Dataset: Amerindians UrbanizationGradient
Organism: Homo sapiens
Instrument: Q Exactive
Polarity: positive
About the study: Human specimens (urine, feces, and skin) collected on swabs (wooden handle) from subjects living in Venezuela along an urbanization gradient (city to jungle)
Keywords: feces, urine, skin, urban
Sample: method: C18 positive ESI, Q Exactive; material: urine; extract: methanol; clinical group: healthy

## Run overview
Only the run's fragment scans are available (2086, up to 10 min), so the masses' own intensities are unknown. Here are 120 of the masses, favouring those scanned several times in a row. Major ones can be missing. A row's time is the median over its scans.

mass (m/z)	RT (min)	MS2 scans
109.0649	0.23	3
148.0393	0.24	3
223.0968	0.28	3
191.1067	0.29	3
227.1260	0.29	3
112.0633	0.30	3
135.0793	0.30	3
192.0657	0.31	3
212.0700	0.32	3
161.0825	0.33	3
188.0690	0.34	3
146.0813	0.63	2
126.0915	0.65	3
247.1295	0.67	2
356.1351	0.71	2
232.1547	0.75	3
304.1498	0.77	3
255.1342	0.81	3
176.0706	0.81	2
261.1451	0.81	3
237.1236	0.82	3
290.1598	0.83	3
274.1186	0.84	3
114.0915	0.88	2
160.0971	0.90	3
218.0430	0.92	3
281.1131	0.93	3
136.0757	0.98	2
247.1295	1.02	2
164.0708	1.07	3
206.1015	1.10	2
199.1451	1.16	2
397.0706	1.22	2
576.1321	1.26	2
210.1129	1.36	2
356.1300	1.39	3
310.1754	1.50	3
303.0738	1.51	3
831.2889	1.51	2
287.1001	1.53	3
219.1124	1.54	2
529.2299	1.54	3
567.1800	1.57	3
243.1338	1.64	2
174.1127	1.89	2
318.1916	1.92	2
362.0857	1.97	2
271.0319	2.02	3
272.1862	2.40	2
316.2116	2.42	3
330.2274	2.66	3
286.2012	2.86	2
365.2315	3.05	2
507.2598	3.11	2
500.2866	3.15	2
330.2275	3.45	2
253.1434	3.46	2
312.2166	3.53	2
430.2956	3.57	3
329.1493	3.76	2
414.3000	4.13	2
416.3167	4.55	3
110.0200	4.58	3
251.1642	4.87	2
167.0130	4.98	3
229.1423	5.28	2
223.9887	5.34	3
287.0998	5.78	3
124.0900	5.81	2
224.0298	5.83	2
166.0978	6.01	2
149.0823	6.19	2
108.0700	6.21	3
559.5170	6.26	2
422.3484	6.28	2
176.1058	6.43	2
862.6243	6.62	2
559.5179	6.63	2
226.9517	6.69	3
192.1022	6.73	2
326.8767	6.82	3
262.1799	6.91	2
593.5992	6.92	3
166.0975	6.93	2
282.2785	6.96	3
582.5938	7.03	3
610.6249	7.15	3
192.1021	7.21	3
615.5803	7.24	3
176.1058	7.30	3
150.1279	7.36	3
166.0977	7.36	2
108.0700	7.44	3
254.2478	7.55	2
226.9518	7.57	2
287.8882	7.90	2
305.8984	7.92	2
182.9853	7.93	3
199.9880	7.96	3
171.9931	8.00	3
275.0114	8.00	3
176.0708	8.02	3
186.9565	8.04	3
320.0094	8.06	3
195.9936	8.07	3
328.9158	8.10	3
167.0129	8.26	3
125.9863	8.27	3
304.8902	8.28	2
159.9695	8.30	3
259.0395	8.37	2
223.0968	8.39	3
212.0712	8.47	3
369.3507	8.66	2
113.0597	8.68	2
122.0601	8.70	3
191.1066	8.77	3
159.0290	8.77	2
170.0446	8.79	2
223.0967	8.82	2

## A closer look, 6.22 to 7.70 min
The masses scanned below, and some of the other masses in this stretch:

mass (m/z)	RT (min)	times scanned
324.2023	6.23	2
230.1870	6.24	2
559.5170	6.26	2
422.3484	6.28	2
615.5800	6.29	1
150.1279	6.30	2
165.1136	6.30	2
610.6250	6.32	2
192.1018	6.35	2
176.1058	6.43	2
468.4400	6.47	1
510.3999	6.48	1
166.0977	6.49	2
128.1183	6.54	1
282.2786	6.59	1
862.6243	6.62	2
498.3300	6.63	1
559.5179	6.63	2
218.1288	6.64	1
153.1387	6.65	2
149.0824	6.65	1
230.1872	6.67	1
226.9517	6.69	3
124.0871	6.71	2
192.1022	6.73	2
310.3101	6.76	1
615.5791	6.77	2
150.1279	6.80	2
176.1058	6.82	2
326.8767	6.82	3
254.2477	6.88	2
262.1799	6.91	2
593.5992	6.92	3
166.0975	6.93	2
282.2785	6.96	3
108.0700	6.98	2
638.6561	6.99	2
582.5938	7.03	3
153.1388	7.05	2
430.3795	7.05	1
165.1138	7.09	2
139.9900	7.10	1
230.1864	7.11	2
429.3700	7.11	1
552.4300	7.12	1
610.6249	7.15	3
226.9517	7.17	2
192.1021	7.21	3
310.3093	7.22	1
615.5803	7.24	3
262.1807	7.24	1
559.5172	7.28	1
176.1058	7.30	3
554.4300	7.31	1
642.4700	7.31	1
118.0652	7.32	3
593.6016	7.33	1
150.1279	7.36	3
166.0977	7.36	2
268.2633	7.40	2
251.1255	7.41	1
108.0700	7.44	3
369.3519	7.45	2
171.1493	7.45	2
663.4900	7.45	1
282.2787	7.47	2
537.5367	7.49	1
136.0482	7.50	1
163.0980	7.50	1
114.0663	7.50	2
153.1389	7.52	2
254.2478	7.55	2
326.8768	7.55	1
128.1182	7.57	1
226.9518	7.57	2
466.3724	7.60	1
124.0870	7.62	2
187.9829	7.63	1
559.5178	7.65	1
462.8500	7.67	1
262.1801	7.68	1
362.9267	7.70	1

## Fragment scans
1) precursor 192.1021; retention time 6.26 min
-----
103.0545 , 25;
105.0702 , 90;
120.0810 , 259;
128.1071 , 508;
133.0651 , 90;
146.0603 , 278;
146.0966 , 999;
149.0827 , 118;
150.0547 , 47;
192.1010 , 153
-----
The ion is C11H14NO2+.
Peak assignments:
  192.1010 = C11H14NO2+ precursor
  150.0547 = C8H8NO2+ (loss of C3H6)
  146.0966 = C10H12N+ (loss of CH2O2)
  146.0603 = C9H8NO+ (loss of C2H6O)
  133.0651 = C9H9O+ (loss of C2H5NO)
  120.0810 = C8H10N+ (loss of C3H4O2)
  105.0702 = C8H9+ (loss of C3H5NO2)

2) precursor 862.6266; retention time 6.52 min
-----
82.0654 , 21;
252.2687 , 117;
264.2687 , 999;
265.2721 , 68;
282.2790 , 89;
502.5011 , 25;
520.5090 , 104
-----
Lipid Hex2Cer 18:1;O2/16:0 (C46H87NO13, [M+H]+), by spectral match. Belongs to dihexosylceramide.
Peak assignments:
  520.5090 = C34H66NO2+
  502.5011 = C34H64NO+
  282.2790 = C18H36NO+
  264.2687 = C18H34N+
  252.2687 = C17H34N+
  82.0654 = C5H8N+

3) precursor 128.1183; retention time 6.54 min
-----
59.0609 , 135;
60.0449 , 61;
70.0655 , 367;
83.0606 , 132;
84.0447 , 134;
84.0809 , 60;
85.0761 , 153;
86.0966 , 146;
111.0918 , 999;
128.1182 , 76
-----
The ion is C6H14N3+.
Candidates for C6H13N3 [M+H]+, with the chance of each:
  2-(2-methyl-4,5-dihydroimidazol-1-yl)ethanamine, CC1=NCCN1CCN, p=10%
  none of these, p=90%
Peak assignments:
  128.1182 = C6H14N3+ precursor
  111.0918 = C6H11N2+ (loss of NH3)
  86.0966 = C5H12N+ (loss of CH2N2)
  85.0761 = C4H9N2+ (loss of C2H5N)
  84.0809 = C5H10N+ (loss of CH4N2)
  83.0606 = C4H7N2+ (loss of C2H7N)
  70.0655 = C4H8N+ (loss of C2H6N2)
  59.0609 = C2H7N2+ (loss of C4H7N)

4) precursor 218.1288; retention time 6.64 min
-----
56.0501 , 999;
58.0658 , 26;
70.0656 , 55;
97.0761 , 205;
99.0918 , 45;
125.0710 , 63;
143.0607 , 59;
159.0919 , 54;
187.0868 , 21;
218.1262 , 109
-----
C12H15N3O, seen as [M+H]+. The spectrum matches Noramidopyrine, CNc1c(C)n(C)n(-c2ccccc2)c1=O (MSI level 2). Regioisomers cannot be ruled out by MS2. Belongs to Organoheterocyclic compounds / Azoles.
Peak assignments:
  159.0919 = C10H11N2+ (loss of C2H5NO)
  97.0761 = C5H9N2+ (loss of C7H7NO)
  70.0656 = C4H8N+ (loss of C8H8N2O)
  58.0658 = C3H8N+ (loss of C9H8N2O)
  56.0501 = C3H6N+ (loss of C9H10N2O)

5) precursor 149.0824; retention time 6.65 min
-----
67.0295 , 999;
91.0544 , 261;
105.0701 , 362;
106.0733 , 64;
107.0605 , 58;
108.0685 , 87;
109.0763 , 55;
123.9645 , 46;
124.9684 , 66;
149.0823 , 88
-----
The ion is C7H9N4+.
Candidates for C7H8N4 [M+H]+, with the chance of each:
  (2,6-dimethylpyrimidin-4-yl)cyanamide, Cc1cc(NC#N)nc(C)n1, p=44%
  (4,6-Dimethylpyrimidin-2-yl)cyanamide, Cc1cc(C)nc(NC#N)n1, p=12%
  5,7-dimethyl-[1,2,4]triazolo[1,5-a]pyrimidine, Cc1cc(C)n2ncnc2n1, p=9%
  none of these, p=35%
Peak assignments:
  149.0823 = C7H9N4+ precursor
  109.0763 = C6H9N2+ (loss of CN2)
  107.0605 = C6H7N2+ (loss of CH2N2)
  67.0295 = C3H3N2+ (loss of C4H6N2)

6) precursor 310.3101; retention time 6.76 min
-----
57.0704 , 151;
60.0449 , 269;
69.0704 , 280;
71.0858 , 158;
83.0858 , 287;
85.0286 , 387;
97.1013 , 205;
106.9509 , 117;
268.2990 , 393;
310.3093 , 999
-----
The ion is C20H40NO+. Possibly formed in the source.
Peak assignments:
  310.3093 = C20H40NO+ precursor
  268.2990 = C18H38N+ (loss of C2H2O)
  97.1013 = C7H13+
  83.0858 = C6H11+
  71.0858 = C5H11+
  69.0704 = C5H9+
  60.0449 = C2H6NO+
  57.0704 = C4H9+

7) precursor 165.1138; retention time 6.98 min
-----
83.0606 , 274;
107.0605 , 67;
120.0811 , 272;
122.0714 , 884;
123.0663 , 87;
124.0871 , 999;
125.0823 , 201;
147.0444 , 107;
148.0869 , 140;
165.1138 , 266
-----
The ion is C8H13N4+.
Peak assignments:
  165.1138 = C8H13N4+ precursor
  148.0869 = C8H10N3+ (loss of NH3)
  125.0823 = C5H9N4+ (loss of C3H4)
  124.0871 = C6H10N3+ (loss of C2H3N)
  123.0663 = C5H7N4+ (loss of C3H6)
  122.0714 = C6H8N3+ (loss of C2H5N)
  107.0605 = C6H7N2+ (loss of C2H6N2)
  83.0606 = C4H7N2+ (loss of C4H6N2)

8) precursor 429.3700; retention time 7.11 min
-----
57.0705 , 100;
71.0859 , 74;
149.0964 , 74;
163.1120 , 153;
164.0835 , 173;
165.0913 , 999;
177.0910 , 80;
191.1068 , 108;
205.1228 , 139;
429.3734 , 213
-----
The ion is C29H49O2+. Class: Prenol lipids.
Candidates for C29H48O2 [M+H]+, with the chance of each:
  Cc1c(C)c2c(c(C)c1O)CCC(C)(C=CCC(C)CCCC(C)CCCC(C)C)O2, p=26%
  none of these, p=74%
Peak assignments:
  429.3734 = C29H49O2+ precursor
  205.1228 = C13H17O2+
  191.1068 = C12H15O2+
  177.0910 = C11H13O2+
  165.0913 = C10H13O2+
  164.0835 = C10H12O2+•
  163.1120 = C11H15O+
  149.0964 = C10H13O+
  71.0859 = C5H11+
  57.0705 = C4H9+

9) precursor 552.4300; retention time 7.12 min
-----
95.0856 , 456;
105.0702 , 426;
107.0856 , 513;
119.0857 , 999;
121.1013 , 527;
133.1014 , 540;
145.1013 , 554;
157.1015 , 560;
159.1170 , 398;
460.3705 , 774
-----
By mass alone: 159.1170 C12H15+, 157.1015 C12H13+, 145.1013 C11H13+, 133.1014 C10H13+, 121.1013 C9H13+, 119.0857 C9H11+, 107.0856 C8H11+, 105.0702 C8H9+, 95.0856 C7H11+. Formula: undetermined. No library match.

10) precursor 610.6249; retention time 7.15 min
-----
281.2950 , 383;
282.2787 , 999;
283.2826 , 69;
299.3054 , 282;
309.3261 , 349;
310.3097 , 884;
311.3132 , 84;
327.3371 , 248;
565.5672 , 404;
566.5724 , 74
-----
The ion is C38H80N3O2+. Another ion of the same compound would help confirm this.
Peak assignments:
  565.5672 = C36H73N2O2+ (loss of C2H7N)
  327.3371 = C20H43N2O+
  310.3097 = C20H40NO+
  309.3261 = C20H41N2+
  299.3054 = C18H39N2O+
  282.2787 = C18H36NO+
  281.2950 = C18H37N2+

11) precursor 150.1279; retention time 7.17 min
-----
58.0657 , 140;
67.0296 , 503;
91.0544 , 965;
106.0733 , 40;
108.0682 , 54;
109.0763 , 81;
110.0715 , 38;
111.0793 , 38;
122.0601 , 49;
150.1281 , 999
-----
The ion is C10H16N+. Class: Benzene and substituted derivatives.
Peak assignments:
  150.1281 = C10H16N+ precursor
  91.0544 = C7H7+ (loss of C3H9N)
  58.0657 = C3H8N+ (loss of C7H8)

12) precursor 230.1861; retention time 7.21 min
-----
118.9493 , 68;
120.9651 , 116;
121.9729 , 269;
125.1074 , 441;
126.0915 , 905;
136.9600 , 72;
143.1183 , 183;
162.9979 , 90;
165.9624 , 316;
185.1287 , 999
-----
Tentative composition C11H24N3O2+.
Candidates for C11H20N2O2 [M+NH4]+, with the chance of each:
  N-[3-(2-oxopyrrolidin-1-yl)propyl]butanamide, CCCC(=O)NCCCN1CCCC1=O, p=20%
  none of these, p=80%
Peak assignments:
  185.1287 = C9H17N2O2+ (loss of C2H7N)
  143.1183 = C7H15N2O+ (loss of C4H9NO)
  126.0915 = C7H12NO+ (loss of C4H12N2O)
  125.1074 = C7H13N2+ (loss of C4H11NO2)

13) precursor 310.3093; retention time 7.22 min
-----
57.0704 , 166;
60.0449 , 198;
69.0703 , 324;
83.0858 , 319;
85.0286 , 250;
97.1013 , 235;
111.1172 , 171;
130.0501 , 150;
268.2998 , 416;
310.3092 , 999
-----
The ion is C20H40NO+. Possibly formed in the source.
Peak assignments:
  310.3092 = C20H40NO+ precursor
  268.2998 = C18H38N+ (loss of C2H2O)
  111.1172 = C8H15+ (loss of C12H25NO)
  97.1013 = C7H13+
  83.0858 = C6H11+
  69.0703 = C5H9+
  60.0449 = C2H6NO+
  57.0704 = C4H9+

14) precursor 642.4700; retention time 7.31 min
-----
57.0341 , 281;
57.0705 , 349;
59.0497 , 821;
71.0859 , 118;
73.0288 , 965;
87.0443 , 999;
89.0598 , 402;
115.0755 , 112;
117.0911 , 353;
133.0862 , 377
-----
By mass alone: 133.0862 C6H13O3+, 89.0598 C4H9O2+, 87.0443 C4H7O2+, 73.0288 C3H5O2+, 71.0859 C5H11+, 59.0497 C3H7O+, 57.0705 C4H9+, 57.0341 C3H5O+. Often a marker: 133.0862 (polyethylene glycol unit), 89.0598 (polyethylene glycol unit); isomers are possible. Formula: undetermined. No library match.

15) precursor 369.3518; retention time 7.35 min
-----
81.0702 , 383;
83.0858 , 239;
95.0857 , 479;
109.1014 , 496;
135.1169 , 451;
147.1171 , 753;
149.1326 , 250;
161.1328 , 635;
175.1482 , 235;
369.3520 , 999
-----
The ion is C27H45+. Class: Steroids and steroid derivatives.
Peak assignments:
  369.3520 = C27H45+ precursor
  175.1482 = C13H19+ (loss of C14H26)
  161.1328 = C12H17+
  149.1326 = C11H17+
  147.1171 = C11H15+
  135.1169 = C10H15+
  109.1014 = C8H13+
  95.0857 = C7H11+
  83.0858 = C6H11+
  81.0702 = C6H9+

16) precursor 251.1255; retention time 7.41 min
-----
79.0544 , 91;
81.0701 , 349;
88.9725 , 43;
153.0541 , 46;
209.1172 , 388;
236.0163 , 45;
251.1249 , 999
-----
By mass alone: 81.0701 C6H9+, 79.0544 C6H7+. Candidate ion formulas, none certain: C12H20NaO4+, score 0.08. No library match.

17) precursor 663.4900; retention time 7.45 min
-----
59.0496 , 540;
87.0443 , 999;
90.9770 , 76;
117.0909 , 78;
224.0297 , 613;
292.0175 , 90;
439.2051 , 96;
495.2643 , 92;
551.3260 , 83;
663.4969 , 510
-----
By mass alone: 87.0443 C4H7O2+, 59.0496 C3H7O+. Formula: undetermined. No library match.

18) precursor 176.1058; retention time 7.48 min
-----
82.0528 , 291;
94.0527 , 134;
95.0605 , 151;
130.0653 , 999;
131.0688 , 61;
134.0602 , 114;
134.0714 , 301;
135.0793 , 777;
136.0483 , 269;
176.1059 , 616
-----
By mass alone: 134.0714 C7H8N3+, 130.0653 C9H8N+. Often a marker: 130.0653 (indole methylene); isomers are possible. Formula: undetermined. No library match.

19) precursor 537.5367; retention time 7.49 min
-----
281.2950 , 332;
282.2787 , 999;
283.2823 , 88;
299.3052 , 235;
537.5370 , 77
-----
[M+H]+ of C34H68N2O2; a weak lead is N-[2-(hexadecanoylamino)ethyl]hexadecanamide, CCCCCCCCCCCCCCCC(=O)NCCNC(=O)CCCCCCCCCCCCCCC or something close to it. Class: Fatty Acyls.
Peak assignments:
  537.5370 = C34H69N2O2+ precursor
  299.3052 = C18H39N2O+
  282.2787 = C18H36NO+
  281.2950 = C18H37N2+

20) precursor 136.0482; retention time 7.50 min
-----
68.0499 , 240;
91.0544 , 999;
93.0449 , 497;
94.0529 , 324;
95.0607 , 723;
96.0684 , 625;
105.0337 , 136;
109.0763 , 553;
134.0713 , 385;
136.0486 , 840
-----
The ion is C4H7N3NaO+. Another ion of the same compound would help confirm this.

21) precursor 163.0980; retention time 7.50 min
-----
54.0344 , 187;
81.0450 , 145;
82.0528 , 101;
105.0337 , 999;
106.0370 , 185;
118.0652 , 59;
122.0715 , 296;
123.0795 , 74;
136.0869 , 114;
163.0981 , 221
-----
The ion is C8H11N4+.

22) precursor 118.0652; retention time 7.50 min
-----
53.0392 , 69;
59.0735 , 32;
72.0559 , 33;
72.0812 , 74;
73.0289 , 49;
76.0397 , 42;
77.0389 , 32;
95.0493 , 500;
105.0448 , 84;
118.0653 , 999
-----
The ion is C8H8N+.

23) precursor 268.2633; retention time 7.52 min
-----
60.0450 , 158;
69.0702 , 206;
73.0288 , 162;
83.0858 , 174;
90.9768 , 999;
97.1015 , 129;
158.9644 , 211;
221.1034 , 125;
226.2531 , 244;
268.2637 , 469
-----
Tentative composition C17H34NO+.

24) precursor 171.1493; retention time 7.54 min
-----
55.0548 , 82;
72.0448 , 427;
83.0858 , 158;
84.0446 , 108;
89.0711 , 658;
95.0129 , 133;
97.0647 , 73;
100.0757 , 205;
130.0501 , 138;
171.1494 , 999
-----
[M+H]+ of C9H18N2O; a weak lead is 3-Cyclohexyl-1,1-dimethylurea, CN(C)C(=O)NC1CCCCC1 or something close to it.
Candidates for C9H18N2O [M+H]+, with the chance of each:
  3-Cyclohexyl-1,1-dimethylurea, CN(C)C(=O)NC1CCCCC1, p=45%
  none of these, p=55%
Peak assignments:
  171.1494 = C9H19N2O+ precursor
  100.0757 = C5H10NO+ (loss of C4H9N)
  97.0647 = C6H9O+ (loss of C3H10N2)
  89.0711 = C3H9N2O+ (loss of C6H10)
  84.0446 = C4H6NO+ (loss of C5H13N)
  83.0858 = C6H11+ (loss of C3H8N2O)
  72.0448 = C3H6NO+ (loss of C6H13N)
  55.0548 = C4H7+ (loss of C5H12N2O)

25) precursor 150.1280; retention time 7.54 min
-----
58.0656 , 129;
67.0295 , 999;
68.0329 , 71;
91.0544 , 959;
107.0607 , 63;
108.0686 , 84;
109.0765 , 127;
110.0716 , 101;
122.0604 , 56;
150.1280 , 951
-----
The ion is C10H16N+.

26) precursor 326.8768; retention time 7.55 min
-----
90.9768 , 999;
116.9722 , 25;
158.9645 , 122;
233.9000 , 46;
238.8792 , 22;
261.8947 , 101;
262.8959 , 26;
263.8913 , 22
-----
Likely inorganic or metal-containing ion.

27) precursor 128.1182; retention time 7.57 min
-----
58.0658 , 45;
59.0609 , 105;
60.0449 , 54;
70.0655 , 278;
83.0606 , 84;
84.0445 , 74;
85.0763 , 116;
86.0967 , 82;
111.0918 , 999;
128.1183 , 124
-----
The ion is C6H14N3+.
Candidates for C6H13N3 [M+H]+, with the chance of each:
  2-(2-methyl-4,5-dihydroimidazol-1-yl)ethanamine, CC1=NCCN1CCN, p=10%
  none of these, p=90%
Peak assignments:
  128.1183 = C6H14N3+ precursor
  111.0918 = C6H11N2+ (loss of NH3)
  86.0967 = C5H12N+ (loss of CH2N2)
  85.0763 = C4H9N2+ (loss of C2H5N)
  83.0606 = C4H7N2+ (loss of C2H7N)
  70.0655 = C4H8N+ (loss of C2H6N2)
  59.0609 = C2H7N2+ (loss of C4H7N)
  58.0658 = C3H8N+ (loss of C3H6N2)

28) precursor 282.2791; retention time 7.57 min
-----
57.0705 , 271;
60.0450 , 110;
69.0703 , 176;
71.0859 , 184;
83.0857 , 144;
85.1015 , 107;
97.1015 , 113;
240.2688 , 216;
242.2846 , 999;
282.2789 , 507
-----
Tentative composition C18H36NO+. Possibly formed in the source.
Peak assignments:
  282.2789 = C18H36NO+ precursor
  240.2688 = C16H34N+ (loss of C2H2O)
  97.1015 = C7H13+ (loss of C11H23NO)
  85.1015 = C6H13+ (loss of C12H23NO)
  83.0857 = C6H11+ (loss of C12H25NO)
  71.0859 = C5H11+
  69.0703 = C5H9+
  60.0450 = C2H6NO+
  57.0705 = C4H9+

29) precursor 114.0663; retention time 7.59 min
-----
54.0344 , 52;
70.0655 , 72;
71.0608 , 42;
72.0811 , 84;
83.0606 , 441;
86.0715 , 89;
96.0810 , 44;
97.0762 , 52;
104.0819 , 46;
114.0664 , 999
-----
C4H8N3O+; most likely C4H7N3O as [M+H]+. No structure assigned.

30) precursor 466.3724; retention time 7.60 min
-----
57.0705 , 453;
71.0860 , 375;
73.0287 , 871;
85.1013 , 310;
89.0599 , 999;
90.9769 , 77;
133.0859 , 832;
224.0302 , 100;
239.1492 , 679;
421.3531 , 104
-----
C24H52NO7+; most likely C24H48O7 as [M+NH4]+. No structure assigned. Class: Carboxylic acids and derivatives. This scan alone may not settle the call.
Candidates for C24H48O7 [M+NH4]+, with the chance of each:
  CCCCCCCCCCCCCC(=O)OCCOCCOCCOCCOCCO, p=5%
  CCCCCCCCCCCCCOCCOCCOCCOCCOCCOC=O (in silico), p=5%
  CCCCCCCCCCCCOCCOCCOCCOCCOCCOC(C)=O, p=3%
  none of these, p=87%
Peak assignments:
  421.3531 = C23H49O6+ (loss of CH3NO)
  239.1492 = C10H23O6+
  85.1013 = C6H13+
  73.0287 = C3H5O2+
  71.0860 = C5H11+
  57.0705 = C4H9+

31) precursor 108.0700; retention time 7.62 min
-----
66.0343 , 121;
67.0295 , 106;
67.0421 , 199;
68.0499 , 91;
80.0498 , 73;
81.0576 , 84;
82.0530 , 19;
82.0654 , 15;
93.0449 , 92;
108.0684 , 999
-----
By mass alone: 93.0449 C5H5N2+, 80.0498 C5H6N+, 68.0499 C4H6N+, 67.0295 C3H3N2+, 66.0343 C4H4N+. Formula: undetermined. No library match.

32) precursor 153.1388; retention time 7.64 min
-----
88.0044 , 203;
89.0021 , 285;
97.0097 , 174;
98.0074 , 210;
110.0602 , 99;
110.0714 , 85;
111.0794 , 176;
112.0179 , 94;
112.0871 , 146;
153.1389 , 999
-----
The ion is C9H17N2+. This scan alone may not settle the call. Much of the strong signal is not assigned to this ion.

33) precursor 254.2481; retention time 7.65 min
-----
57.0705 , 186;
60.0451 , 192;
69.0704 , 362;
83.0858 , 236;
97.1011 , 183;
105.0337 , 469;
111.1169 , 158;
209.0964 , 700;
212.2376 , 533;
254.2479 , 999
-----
C16H32NO+; most likely C16H31NO as [M+H]+. No structure assigned. This scan alone may not settle the call.
Peak assignments:
  254.2479 = C16H32NO+ precursor
  212.2376 = C14H30N+ (loss of C2H2O)
  111.1169 = C8H15+ (loss of C8H17NO)
  97.1011 = C7H13+ (loss of C9H19NO)
  83.0858 = C6H11+ (loss of C10H21NO)
  69.0704 = C5H9+ (loss of C11H23NO)
  60.0451 = C2H6NO+ (loss of C14H26)
  57.0705 = C4H9+ (loss of C12H23NO)

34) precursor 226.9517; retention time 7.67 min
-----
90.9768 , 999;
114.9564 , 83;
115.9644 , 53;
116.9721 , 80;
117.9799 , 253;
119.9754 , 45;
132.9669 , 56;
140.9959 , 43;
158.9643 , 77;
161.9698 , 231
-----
Likely salt cluster ion.

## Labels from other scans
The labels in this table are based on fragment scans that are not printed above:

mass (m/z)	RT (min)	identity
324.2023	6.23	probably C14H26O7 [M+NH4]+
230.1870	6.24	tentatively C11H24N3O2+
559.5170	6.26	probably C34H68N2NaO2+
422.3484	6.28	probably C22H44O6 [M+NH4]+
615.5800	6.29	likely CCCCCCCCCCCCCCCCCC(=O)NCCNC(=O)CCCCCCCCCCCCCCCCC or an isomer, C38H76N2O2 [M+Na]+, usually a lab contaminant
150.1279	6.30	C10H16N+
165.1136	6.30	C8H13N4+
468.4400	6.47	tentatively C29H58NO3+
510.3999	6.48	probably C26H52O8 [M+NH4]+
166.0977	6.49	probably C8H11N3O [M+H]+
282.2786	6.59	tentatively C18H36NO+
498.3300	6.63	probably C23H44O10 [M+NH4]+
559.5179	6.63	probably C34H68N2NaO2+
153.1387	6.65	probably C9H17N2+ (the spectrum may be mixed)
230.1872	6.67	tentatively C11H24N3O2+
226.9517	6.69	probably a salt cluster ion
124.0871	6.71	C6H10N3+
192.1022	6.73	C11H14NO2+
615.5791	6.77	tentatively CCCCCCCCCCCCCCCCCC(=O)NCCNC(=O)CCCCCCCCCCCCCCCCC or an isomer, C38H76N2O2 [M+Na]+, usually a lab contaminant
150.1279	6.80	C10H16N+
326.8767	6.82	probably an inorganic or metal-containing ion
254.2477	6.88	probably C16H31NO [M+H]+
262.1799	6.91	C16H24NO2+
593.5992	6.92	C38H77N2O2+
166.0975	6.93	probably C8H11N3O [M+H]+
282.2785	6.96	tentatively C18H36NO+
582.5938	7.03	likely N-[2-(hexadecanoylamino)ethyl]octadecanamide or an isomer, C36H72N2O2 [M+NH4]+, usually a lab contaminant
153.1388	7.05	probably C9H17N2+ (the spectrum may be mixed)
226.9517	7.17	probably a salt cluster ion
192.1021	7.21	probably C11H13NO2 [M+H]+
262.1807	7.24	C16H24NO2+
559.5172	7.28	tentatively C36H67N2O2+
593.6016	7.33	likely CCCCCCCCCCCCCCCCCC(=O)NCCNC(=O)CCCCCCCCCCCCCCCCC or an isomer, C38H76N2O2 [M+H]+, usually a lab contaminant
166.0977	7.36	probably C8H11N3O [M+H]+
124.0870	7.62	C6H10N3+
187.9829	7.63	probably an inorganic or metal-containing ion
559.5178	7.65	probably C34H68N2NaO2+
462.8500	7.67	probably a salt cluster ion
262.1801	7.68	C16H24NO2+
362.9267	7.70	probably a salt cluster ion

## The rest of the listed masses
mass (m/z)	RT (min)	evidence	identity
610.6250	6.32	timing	probably [M+NH4]+ of the molecule that gives 615.5800 (C38H76N2O2), usually a lab contaminant
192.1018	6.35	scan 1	C11H14NO2+
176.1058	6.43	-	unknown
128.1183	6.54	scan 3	C6H14N3+
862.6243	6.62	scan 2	putatively Hex2Cer 18:1;O2/16:0, C46H87NO13 [M+H]+
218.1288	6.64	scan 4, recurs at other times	putatively Noramidopyrine, C12H15N3O [M+H]+ (perhaps background, or a peak's tail)
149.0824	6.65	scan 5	C7H9N4+
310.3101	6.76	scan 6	C20H40NO+
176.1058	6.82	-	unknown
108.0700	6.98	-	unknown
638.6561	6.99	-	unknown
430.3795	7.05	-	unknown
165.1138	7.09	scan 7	C8H13N4+
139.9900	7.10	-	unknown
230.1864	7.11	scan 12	tentatively C11H24N3O2+
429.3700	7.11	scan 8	C29H49O2+
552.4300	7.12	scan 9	unknown
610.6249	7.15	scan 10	probably C38H80N3O2+
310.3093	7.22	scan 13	C20H40NO+
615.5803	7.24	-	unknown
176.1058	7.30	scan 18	unknown
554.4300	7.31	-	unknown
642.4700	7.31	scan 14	unknown
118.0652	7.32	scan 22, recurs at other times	probably C8H8N+ (perhaps background, or a peak's tail)
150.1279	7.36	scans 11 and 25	C10H16N+
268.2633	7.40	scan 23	tentatively C17H34NO+
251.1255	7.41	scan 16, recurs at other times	unknown (perhaps background, or a peak's tail)
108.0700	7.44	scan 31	unknown
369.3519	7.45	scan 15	C27H45+
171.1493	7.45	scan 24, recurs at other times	tentatively 3-Cyclohexyl-1,1-dimethylurea or an isomer, C9H18N2O [M+H]+ (perhaps background, or a peak's tail)
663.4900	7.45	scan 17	unknown
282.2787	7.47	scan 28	tentatively C18H36NO+
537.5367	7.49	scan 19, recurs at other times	tentatively N-[2-(hexadecanoylamino)ethyl]hexadecanamide or an isomer, C34H68N2O2 [M+H]+, usually a lab contaminant (perhaps background, or a peak's tail)
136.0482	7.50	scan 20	probably C4H7N3NaO+
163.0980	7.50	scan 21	probably C8H11N4+
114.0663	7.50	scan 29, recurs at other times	probably C4H7N3O [M+H]+ (perhaps background, or a peak's tail)
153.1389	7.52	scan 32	probably C9H17N2+ (the spectrum may be mixed)
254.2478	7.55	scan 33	probably C16H31NO [M+H]+
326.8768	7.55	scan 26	probably an inorganic or metal-containing ion
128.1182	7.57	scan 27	C6H14N3+
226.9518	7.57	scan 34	probably a salt cluster ion
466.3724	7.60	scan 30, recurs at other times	probably C24H48O7 [M+NH4]+ (perhaps background, or a peak's tail)

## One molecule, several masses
- At 6.29 min, 2 masses probably come from one molecule, likely CCCCCCCCCCCCCCCCCC(=O)NCCNC(=O)CCCCCCCCCCCCCCCCC or an isomer (C38H76N2O2), usually a lab contaminant: 615.5800 [M+Na]+ and 610.6250 [M+NH4]+.